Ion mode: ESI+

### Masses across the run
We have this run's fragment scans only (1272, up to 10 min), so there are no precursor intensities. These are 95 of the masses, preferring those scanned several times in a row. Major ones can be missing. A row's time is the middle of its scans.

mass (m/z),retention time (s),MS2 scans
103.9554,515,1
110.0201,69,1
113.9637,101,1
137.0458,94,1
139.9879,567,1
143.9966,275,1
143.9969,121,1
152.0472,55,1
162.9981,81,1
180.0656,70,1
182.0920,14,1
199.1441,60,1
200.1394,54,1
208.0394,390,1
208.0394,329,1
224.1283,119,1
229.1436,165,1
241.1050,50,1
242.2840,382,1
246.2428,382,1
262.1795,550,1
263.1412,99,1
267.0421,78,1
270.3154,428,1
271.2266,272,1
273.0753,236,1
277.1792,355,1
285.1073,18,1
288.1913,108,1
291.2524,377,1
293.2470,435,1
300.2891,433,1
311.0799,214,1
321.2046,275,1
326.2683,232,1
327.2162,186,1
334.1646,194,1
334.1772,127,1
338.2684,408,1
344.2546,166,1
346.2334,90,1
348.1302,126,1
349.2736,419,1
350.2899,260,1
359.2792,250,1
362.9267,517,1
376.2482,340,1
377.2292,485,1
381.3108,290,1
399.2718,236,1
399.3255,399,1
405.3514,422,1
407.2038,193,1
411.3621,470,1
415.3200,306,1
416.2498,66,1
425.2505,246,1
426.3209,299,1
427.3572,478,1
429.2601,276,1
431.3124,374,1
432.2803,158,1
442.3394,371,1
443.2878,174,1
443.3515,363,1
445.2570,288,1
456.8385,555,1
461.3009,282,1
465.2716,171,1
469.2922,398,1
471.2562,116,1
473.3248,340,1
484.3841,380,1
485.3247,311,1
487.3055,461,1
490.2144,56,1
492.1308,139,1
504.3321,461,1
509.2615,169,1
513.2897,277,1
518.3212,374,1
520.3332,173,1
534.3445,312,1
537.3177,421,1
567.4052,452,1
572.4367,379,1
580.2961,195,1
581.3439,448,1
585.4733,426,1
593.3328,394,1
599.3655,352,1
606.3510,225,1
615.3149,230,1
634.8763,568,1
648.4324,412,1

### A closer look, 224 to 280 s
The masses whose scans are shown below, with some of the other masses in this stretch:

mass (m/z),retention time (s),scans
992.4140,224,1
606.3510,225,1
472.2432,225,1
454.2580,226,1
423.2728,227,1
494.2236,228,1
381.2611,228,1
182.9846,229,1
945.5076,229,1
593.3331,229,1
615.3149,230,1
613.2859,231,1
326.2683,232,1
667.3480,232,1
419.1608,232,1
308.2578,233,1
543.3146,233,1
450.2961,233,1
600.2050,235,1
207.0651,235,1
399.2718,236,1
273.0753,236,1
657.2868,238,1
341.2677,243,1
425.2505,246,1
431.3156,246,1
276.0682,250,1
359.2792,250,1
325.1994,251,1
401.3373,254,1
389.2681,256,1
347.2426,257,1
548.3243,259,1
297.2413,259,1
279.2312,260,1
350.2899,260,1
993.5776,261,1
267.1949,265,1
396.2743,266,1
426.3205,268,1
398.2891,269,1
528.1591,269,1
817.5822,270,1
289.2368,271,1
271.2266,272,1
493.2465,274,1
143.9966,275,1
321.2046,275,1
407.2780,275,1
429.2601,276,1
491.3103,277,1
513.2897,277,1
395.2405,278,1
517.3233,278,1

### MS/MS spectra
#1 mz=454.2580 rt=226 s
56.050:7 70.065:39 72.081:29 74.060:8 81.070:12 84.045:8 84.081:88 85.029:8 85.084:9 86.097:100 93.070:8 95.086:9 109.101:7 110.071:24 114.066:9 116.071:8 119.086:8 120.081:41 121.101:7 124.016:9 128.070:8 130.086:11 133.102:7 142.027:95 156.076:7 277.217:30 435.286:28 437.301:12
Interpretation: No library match. Tentative formulas, best first: C27H36NO5+ 0.53. If C27H36NO5+: fragments: 277.217 C18H29O2+, 133.102 C10H13+, 130.086 C6H12NO2+, 128.070 C6H10NO2+, 121.101 C9H13+, 120.081 C8H10N+, 119.086 C9H11+, 116.071 C5H10NO2+, 109.101 C8H13+, 95.086 C7H11+, 93.070 C7H9+, 86.097 C5H12N+, 85.029 C4H5O2+, 84.081 C5H10N+, 84.045 C4H6NO+, 81.070 C6H9+, 74.060 C3H8NO+, 72.081 C4H10N+, 70.065 C4H8N+, 56.050 C3H6N+.

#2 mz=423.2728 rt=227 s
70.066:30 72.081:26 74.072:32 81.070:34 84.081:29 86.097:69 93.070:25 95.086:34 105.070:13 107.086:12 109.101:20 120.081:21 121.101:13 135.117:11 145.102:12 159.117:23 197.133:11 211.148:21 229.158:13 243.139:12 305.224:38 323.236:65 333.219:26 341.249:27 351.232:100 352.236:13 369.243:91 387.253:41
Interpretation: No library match. Formula: undetermined. Precursor loses 2 H2O to 387.253, 3 H2O to 369.243. Low-mass fragments fit 159.117 C12H15+, 145.102 C11H13+, 135.117 C10H15+, 121.101 C9H13+, 120.081 C8H10N+, 109.101 C8H13+, 107.086 C8H11+, 105.070 C8H9+, 95.086 C7H11+, 93.070 C7H9+, 86.097 C5H12N+, 84.081 C5H10N+, 81.070 C6H9+, 74.072 C2H8N3+, 72.081 C4H10N+, 70.066 C4H8N+. Commonly read as 120.081 (phenylalanine immonium), 86.097 (leucine or isoleucine immonium), 84.081 (lysine or pipecolate immonium), though other structures fit.

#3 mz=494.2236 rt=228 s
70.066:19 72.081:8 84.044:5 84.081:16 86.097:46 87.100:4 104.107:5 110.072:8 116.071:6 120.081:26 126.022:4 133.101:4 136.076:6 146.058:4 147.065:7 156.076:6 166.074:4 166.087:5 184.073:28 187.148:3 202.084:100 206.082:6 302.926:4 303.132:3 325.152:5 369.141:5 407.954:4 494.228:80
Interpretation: Tentative composition C25H33N3NaO6+. Another ion of the same compound would help confirm this. Estimated probability 0.67.
Assigned peaks:
m/z 70.066 C4H8N+
m/z 72.081 C4H10N+
m/z 84.044 C4H6NO+
m/z 84.081 C5H10N+
m/z 86.097 C5H12N+
m/z 104.107 C5H14NO+
m/z 110.072 C5H8N3+
m/z 116.071 C5H10NO2+
m/z 120.081 C8H10N+
m/z 133.101 C10H13+
m/z 136.076 C8H10NO+
m/z 147.065 C6H11O4+
m/z 156.076 C6H10N3O2+
m/z 166.087 C9H12NO2+
m/z 202.084 C10H13NNaO2+
m/z 206.082 C11H12NO3+
m/z 325.152 C17H22N2NaO3+
m/z 369.141 C18H22N2NaO5+
m/z 494.228 precursor

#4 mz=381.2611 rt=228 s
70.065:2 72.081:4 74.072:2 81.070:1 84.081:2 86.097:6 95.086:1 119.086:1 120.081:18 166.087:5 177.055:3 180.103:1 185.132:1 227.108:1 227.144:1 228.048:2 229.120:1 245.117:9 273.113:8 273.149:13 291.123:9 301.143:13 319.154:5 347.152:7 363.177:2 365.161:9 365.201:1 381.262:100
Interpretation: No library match. Formula: undetermined. Low-mass fragments fit 120.081 C8H10N+, 119.086 C9H11+, 95.086 C7H11+, 86.097 C5H12N+, 84.081 C5H10N+, 81.070 C6H9+, 74.072 C2H8N3+, 72.081 C4H10N+, 70.065 C4H8N+. Commonly read as 120.081 (phenylalanine immonium), 86.097 (leucine or isoleucine immonium), though other structures fit.

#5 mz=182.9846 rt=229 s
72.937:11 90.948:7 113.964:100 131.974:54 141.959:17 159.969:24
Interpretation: Likely inorganic or metal-containing ion. Estimated probability 0.80.

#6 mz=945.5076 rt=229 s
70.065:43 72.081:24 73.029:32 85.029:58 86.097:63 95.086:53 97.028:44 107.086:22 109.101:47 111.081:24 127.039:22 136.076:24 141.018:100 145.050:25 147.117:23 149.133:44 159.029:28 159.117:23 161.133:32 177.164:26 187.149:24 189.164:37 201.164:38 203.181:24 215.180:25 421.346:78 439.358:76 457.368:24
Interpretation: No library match. Formula: undetermined. Low-mass fragments fit 161.133 C12H17+, 159.117 C12H15+, 149.133 C11H17+, 147.117 C11H15+, 127.039 C6H7O3+, 111.081 C7H11O+, 109.101 C8H13+, 107.086 C8H11+, 95.086 C7H11+, 86.097 C5H12N+, 85.029 C4H5O2+, 73.029 C3H5O2+, 72.081 C4H10N+, 70.065 C4H8N+. Commonly read as 86.097 (leucine or isoleucine immonium), 70.065 (proline immonium), though other structures fit.

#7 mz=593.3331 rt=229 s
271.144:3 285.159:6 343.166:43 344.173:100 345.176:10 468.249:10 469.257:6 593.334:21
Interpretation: Likely formula C33H44N4O6 ([M+H]+, ion C33H45N4O6+). Estimated probability 0.74. Class: Tetrapyrroles and derivatives.
Structure candidates for C33H44N4O6 [M+H]+, most likely first:
CCC1=C(C)C(Cc2[nH]c(C=C3N=C(CC4NC(=O)C(C)C4CC)C(C)=C3CCC(=O)O)c(CCC(=O)O)c2C)NC1=O (in silico), p=0.16
other, p=0.84
Assigned peaks:
m/z 285.159 C17H21N2O2+
m/z 343.166 C19H23N2O4+
m/z 344.173 C19H24N2O4+•
m/z 468.249 C26H34N3O5+
m/z 469.257 C28H37O6+
m/z 593.334 precursor

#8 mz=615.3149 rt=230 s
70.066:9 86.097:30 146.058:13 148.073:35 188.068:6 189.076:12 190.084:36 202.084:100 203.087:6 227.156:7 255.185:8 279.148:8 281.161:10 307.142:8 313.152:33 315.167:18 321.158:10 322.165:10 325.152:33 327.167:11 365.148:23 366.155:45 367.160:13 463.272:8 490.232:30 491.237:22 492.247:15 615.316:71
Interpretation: Comes out with scan 7, and together they fit one molecule, C33H44N4O6, as [M+H]+ there and [M+Na]+ here. [M+Na]+ of C33H44N4O6; best candidate, uncertain: Urobilinogen, CCC1=C(C)C(Cc2[nH]c(Cc3[nH]c(CC4NC(=O)C(C)=C4CC)c(C)c3CCC(=O)O)c(CCC(=O)O)c2C)NC1=O. Estimated probability 0.63.
Structure candidates for C33H44N4O6 [M+Na]+, most likely first:
Urobilinogen, CCC1=C(C)C(Cc2[nH]c(Cc3[nH]c(CC4NC(=O)C(C)=C4CC)c(C)c3CCC(=O)O)c(CCC(=O)O)c2C)NC1=O, p=0.63
CCC1=C(C)C(Cc2[nH]c(Cc3[nH]c(CC4NC(=O)C(CC)=C4C)c(C)c3CCC(=O)O)c(CCC(=O)O)c2C)NC1=O, p=0.04
other, p=0.33
Assigned peaks:
m/z 70.066 C4H8N+
m/z 86.097 C5H12N+
m/z 146.058 C7H9NNaO+
m/z 148.073 C7H11NNaO+
m/z 188.068 C9H11NNaO2+
m/z 190.084 C9H13NNaO2+
m/z 202.084 C10H13NNaO2+
m/z 255.185 C17H23N2+
m/z 279.148 C16H20N2NaO+
m/z 322.165 C17H24NO5+
m/z 491.237 C26H34N3NaO5+•
m/z 492.247 C26H35N3NaO5+
m/z 615.316 precursor

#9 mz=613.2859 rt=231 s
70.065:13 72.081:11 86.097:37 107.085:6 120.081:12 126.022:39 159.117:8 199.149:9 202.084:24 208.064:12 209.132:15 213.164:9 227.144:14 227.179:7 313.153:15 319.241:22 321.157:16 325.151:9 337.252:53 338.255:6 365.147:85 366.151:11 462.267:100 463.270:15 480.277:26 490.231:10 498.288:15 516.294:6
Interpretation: [M+NH4]+ of C26H45NO10S2; a weak lead is 3-Sulfocholyltaurine, CC(CCC(=O)NCCS(=O)(=O)O)C1CCC2C3C(O)CC4CC(OS(=O)(=O)O)CCC4(C)C3CC(O)C12C or something close to it. Estimated probability 0.51. Class: Steroids and steroid derivatives. This scan alone may not settle the call.
Structure candidates for C26H45NO10S2 [M+NH4]+, most likely first:
3-Sulfocholyltaurine, CC(CCC(=O)NCCS(=O)(=O)O)C1CCC2C3C(O)CC4CC(OS(=O)(=O)O)CCC4(C)C3CC(O)C12C, p=0.22
CC(CCC(=O)NCCS(=O)(=O)O)C1CCC2C3C(OS(=O)(=O)O)CC4CC(O)CCC4(C)C3CC(O)C12C, p=0.11
other, p=0.67
Assigned peaks:
m/z 70.065 C4H8N+
m/z 72.081 C4H10N+
m/z 86.097 C5H12N+
m/z 107.085 C8H11+
m/z 120.081 C8H10N+
m/z 126.022 C2H8NO3S+
m/z 159.117 C12H15+
m/z 199.149 C15H19+
m/z 208.064 C7H14NO4S+
m/z 213.164 C16H21+
m/z 227.144 C16H19O+
m/z 227.179 C17H23+
m/z 325.151 C14H29O4S2+
m/z 365.147 C16H29O5S2+
m/z 490.231 C23H40NO6S2+

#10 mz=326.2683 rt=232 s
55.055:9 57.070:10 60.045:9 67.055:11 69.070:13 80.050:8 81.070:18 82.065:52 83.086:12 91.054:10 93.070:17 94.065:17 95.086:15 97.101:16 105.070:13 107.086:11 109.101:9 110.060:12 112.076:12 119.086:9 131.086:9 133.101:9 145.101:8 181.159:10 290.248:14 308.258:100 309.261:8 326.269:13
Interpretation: Tentatively the lipid SPB 19:3;O3 (C19H35NO3, [M+H]+). Estimated probability 0.74.
Assigned peaks:
m/z 55.055 C4H7+
m/z 57.070 C4H9+
m/z 60.045 C2H6NO+
m/z 67.055 C5H7+
m/z 69.070 C5H9+
m/z 80.050 C5H6N+
m/z 81.070 C6H9+
m/z 82.065 C5H8N+
m/z 83.086 C6H11+
m/z 91.054 C7H7+
m/z 93.070 C7H9+
m/z 94.065 C6H8N+
m/z 95.086 C7H11+
m/z 97.101 C7H13+
m/z 105.070 C8H9+
m/z 107.086 C8H11+
m/z 109.101 C8H13+
m/z 110.060 C6H8NO+
m/z 112.076 C6H10NO+
m/z 119.086 C9H11+
m/z 131.086 C10H11+
m/z 133.101 C10H13+
m/z 145.101 C11H13+
m/z 181.159 C12H21O+
m/z 290.248 C19H32NO+ (2 H2O lost)
m/z 308.258 C19H34NO2+ (H2O lost)
m/z 326.269 precursor

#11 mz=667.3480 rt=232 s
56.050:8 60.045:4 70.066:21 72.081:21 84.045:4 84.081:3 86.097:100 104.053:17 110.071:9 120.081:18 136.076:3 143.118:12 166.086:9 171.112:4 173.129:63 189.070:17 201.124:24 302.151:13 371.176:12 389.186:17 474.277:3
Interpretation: Likely formula C31H50N6O8S ([M+H]+, ion C31H51N6O8S+). Estimated probability 0.82.
Assigned peaks:
m/z 56.050 C3H6N+
m/z 60.045 C2H6NO+
m/z 70.066 C4H8N+
m/z 72.081 C4H10N+
m/z 86.097 C5H12N+
m/z 104.053 C4H10NS+
m/z 110.071 C5H8N3+
m/z 120.081 C8H10N+
m/z 143.118 C7H15N2O+
m/z 166.086 C9H12NO2+
m/z 171.112 C8H15N2O2+
m/z 173.129 C8H17N2O2+
m/z 201.124 C9H17N2O3+
m/z 389.186 C16H29N4O5S+

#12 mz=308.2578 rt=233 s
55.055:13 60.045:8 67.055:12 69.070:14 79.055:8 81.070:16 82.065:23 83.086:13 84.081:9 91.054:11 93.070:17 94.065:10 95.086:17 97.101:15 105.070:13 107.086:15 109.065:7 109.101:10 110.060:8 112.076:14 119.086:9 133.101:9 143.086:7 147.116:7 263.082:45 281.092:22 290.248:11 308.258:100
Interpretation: Appears at about the same time as scan 10, and the two masses fit one molecule, C19H35NO3, as [M+H]+ there and [M+H-H2O]+ here. The ion is then C19H34NO2+.
Assigned peaks:
m/z 55.055 C4H7+
m/z 60.045 C2H6NO+
m/z 67.055 C5H7+
m/z 69.070 C5H9+
m/z 79.055 C6H7+
m/z 81.070 C6H9+
m/z 82.065 C5H8N+
m/z 83.086 C6H11+
m/z 84.081 C5H10N+
m/z 91.054 C7H7+
m/z 93.070 C7H9+
m/z 94.065 C6H8N+
m/z 95.086 C7H11+
m/z 97.101 C7H13+
m/z 105.070 C8H9+
m/z 107.086 C8H11+
m/z 109.065 C7H9O+
m/z 109.101 C8H13+
m/z 110.060 C6H8NO+
m/z 112.076 C6H10NO+
m/z 119.086 C9H11+
m/z 133.101 C10H13+
m/z 143.086 C11H11+
m/z 147.116 C11H15+
m/z 290.248 C19H32NO+ (H2O lost)
m/z 308.258 precursor

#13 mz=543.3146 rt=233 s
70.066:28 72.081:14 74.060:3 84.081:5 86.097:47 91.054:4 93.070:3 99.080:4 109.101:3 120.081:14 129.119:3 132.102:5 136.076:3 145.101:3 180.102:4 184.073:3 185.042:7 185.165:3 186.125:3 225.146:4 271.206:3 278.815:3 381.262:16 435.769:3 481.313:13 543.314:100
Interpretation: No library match. Formula: undetermined. Precursor loses C6H10O5 to 381.262. Low-mass fragments fit 145.101 C11H13+, 136.076 C8H10NO+, 132.102 C6H14NO2+, 120.081 C8H10N+, 109.101 C8H13+, 93.070 C7H9+, 91.054 C7H7+, 86.097 C5H12N+, 84.081 C5H10N+, 74.060 C3H8NO+, 72.081 C4H10N+, 70.066 C4H8N+. Commonly read as 120.081 (phenylalanine immonium), 70.066 (proline immonium), though other structures fit.

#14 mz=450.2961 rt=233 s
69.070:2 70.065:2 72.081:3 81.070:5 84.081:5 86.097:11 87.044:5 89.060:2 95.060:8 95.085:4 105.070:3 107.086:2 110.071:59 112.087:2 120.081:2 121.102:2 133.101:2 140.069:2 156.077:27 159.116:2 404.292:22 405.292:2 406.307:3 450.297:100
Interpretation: Tentative composition C24H40N3O5+. Estimated probability 0.58.
Assigned peaks:
m/z 69.070 C5H9+
m/z 72.081 C4H10N+
m/z 81.070 C6H9+
m/z 84.081 C5H10N+
m/z 86.097 C5H12N+
m/z 87.044 C4H7O2+
m/z 95.060 C5H7N2+
m/z 95.085 C7H11+
m/z 105.070 C8H9+
m/z 110.071 C5H8N3+
m/z 133.101 C10H13+
m/z 156.077 C6H10N3O2+
m/z 404.292 C23H38N3O3+ (CH2O2 lost)
m/z 406.307 C23H40N3O3+ (CO2 lost)
m/z 450.297 precursor

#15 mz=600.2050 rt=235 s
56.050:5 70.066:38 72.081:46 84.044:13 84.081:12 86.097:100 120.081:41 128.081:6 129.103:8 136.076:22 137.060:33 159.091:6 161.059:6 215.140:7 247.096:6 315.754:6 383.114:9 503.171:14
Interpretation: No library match. Formula: undetermined. Low-mass fragments fit 159.091 C10H11N2+, 129.103 C6H13N2O+, 120.081 C8H10N+, 86.097 C5H12N+, 84.081 C5H10N+, 84.044 C4H6NO+, 72.081 C4H10N+, 70.066 C4H8N+, 56.050 C3H6N+. Commonly read as 120.081 (phenylalanine immonium), 86.097 (leucine or isoleucine immonium), 70.066 (proline immonium), though other structures fit.

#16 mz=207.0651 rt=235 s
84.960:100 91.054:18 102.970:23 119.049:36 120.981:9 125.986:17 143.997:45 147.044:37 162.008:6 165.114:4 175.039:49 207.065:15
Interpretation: The ion is C11H11O4+. Some main peaks are unassigned, so the spectrum may be mixed.

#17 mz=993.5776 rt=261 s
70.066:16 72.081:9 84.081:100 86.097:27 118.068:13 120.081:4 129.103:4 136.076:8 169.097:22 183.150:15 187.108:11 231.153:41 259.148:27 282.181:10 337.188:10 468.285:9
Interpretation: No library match. Formula: undetermined. Low-mass fragments fit 136.076 C8H10NO+, 86.097 C5H12N+, 84.081 C5H10N+, 72.081 C4H10N+, 70.066 C4H8N+. Commonly read as 86.097 (leucine or isoleucine immonium), 84.081 (lysine or pipecolate immonium), 70.066 (proline immonium), though other structures fit.

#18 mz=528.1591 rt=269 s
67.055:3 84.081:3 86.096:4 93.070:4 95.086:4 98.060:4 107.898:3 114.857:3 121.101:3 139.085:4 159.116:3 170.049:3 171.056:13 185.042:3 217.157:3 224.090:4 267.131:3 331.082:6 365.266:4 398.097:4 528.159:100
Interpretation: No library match. Formula: undetermined. Low-mass fragments fit 159.116 C12H15+, 121.101 C9H13+, 95.086 C7H11+, 93.070 C7H9+, 86.096 C5H12N+, 84.081 C5H10N+, 67.055 C5H7+. Commonly read as 86.096 (leucine or isoleucine immonium), 84.081 (lysine or pipecolate immonium), though other structures fit.

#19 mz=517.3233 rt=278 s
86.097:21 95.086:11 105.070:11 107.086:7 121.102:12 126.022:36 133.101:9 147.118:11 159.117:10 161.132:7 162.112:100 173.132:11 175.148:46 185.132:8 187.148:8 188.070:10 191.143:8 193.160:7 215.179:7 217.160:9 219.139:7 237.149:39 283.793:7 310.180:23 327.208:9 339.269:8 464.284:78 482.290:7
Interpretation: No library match. Formula: undetermined. Low-mass fragments fit 173.132 C13H17+, 161.132 C12H17+, 159.117 C12H15+, 147.118 C11H15+, 133.101 C10H13+, 121.102 C9H13+, 107.086 C8H11+, 105.070 C8H9+, 95.086 C7H11+, 86.097 C5H12N+. Commonly read as 86.097 (leucine or isoleucine immonium), though other structures fit.

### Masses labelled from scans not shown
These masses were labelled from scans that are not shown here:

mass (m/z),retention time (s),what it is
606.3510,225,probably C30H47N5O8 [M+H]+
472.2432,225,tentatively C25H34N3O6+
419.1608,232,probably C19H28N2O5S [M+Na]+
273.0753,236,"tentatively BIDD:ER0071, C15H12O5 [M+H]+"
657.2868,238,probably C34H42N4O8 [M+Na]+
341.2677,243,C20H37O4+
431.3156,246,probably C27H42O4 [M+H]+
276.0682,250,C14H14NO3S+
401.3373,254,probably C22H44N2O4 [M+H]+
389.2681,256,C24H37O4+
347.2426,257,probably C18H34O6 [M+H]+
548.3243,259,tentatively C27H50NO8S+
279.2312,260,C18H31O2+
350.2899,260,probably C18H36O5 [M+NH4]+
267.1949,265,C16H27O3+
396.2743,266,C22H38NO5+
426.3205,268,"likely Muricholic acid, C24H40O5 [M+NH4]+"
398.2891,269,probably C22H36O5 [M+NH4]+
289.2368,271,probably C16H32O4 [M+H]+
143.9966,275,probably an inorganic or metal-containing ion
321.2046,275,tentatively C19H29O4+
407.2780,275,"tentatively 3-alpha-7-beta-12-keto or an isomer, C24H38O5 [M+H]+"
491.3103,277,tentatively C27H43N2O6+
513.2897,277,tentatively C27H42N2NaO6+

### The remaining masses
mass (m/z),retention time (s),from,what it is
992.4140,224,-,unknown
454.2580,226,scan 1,unknown
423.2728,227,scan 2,unknown
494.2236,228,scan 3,tentatively C25H33N3NaO6+
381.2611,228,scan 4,unknown
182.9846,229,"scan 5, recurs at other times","probably an inorganic or metal-containing ion (perhaps background, or a peak's tail)"
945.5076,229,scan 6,unknown
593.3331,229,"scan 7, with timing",probably [M+H]+ of the molecule that gives 615.3149 (tentatively Urobilinogen)
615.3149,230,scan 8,"tentatively Urobilinogen, C33H44N4O6 [M+Na]+"
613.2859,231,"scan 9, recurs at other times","tentatively 3-Sulfocholyltaurine or an isomer, C26H45NO10S2 [M+NH4]+ (perhaps background, or a peak's tail)"
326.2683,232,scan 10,"tentatively SPB 19:3;O3, C19H35NO3 [M+H]+"
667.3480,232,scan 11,probably C31H50N6O8S [M+H]+
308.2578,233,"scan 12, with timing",probably [M+H-H2O]+ of the molecule that gives 326.2683 (tentatively SPB 19:3;O3)
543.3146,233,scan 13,unknown
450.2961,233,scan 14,tentatively C24H40N3O5+
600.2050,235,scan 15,unknown
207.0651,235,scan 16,probably C11H11O4+ (the spectrum may be mixed)
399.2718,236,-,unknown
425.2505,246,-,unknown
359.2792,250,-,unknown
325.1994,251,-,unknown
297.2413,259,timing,probably [M+H-2H2O]+ of the molecule that gives 350.2899 (C18H36O5)
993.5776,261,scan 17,unknown
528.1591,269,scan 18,unknown
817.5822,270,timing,probably [2M+H]+ of the molecule that gives 426.3205 (likely Muricholic acid)
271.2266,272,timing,probably [M+H-H2O]+ of the molecule that gives 289.2368 (C16H32O4)
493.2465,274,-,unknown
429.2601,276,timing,probably [M+Na]+ of the molecule that gives 407.2780 (tentatively 3-alpha-7-beta-12-keto or an isomer)
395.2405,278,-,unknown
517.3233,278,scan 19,unknown

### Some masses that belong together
- At 230 s, 2 masses probably come from one molecule, tentatively Urobilinogen (C33H44N4O6): 615.3149 [M+Na]+ and 593.3331 [M+H]+.
- At 232 s, 2 masses probably come from one molecule, tentatively SPB 19:3;O3 (C19H35NO3): 326.2683 [M+H]+ and 308.2578 [M+H-H2O]+.
- At 260 s, 2 masses probably come from one molecule, C18H36O5: 350.2899 [M+NH4]+ and 297.2413 [M+H-2H2O]+.
- At 268 s, 2 masses probably come from one molecule, likely Muricholic acid (C24H40O5): 426.3205 [M+NH4]+ and 817.5822 [2M+H]+.
- At 271 s, 2 masses probably come from one molecule, C16H32O4: 289.2368 [M+H]+ and 271.2266 [M+H-H2O]+.
- At 275 s, 2 masses probably come from one molecule, tentatively 3-alpha-7-beta-12-keto or an isomer (C24H38O5): 407.2780 [M+H]+ and 429.2601 [M+Na]+.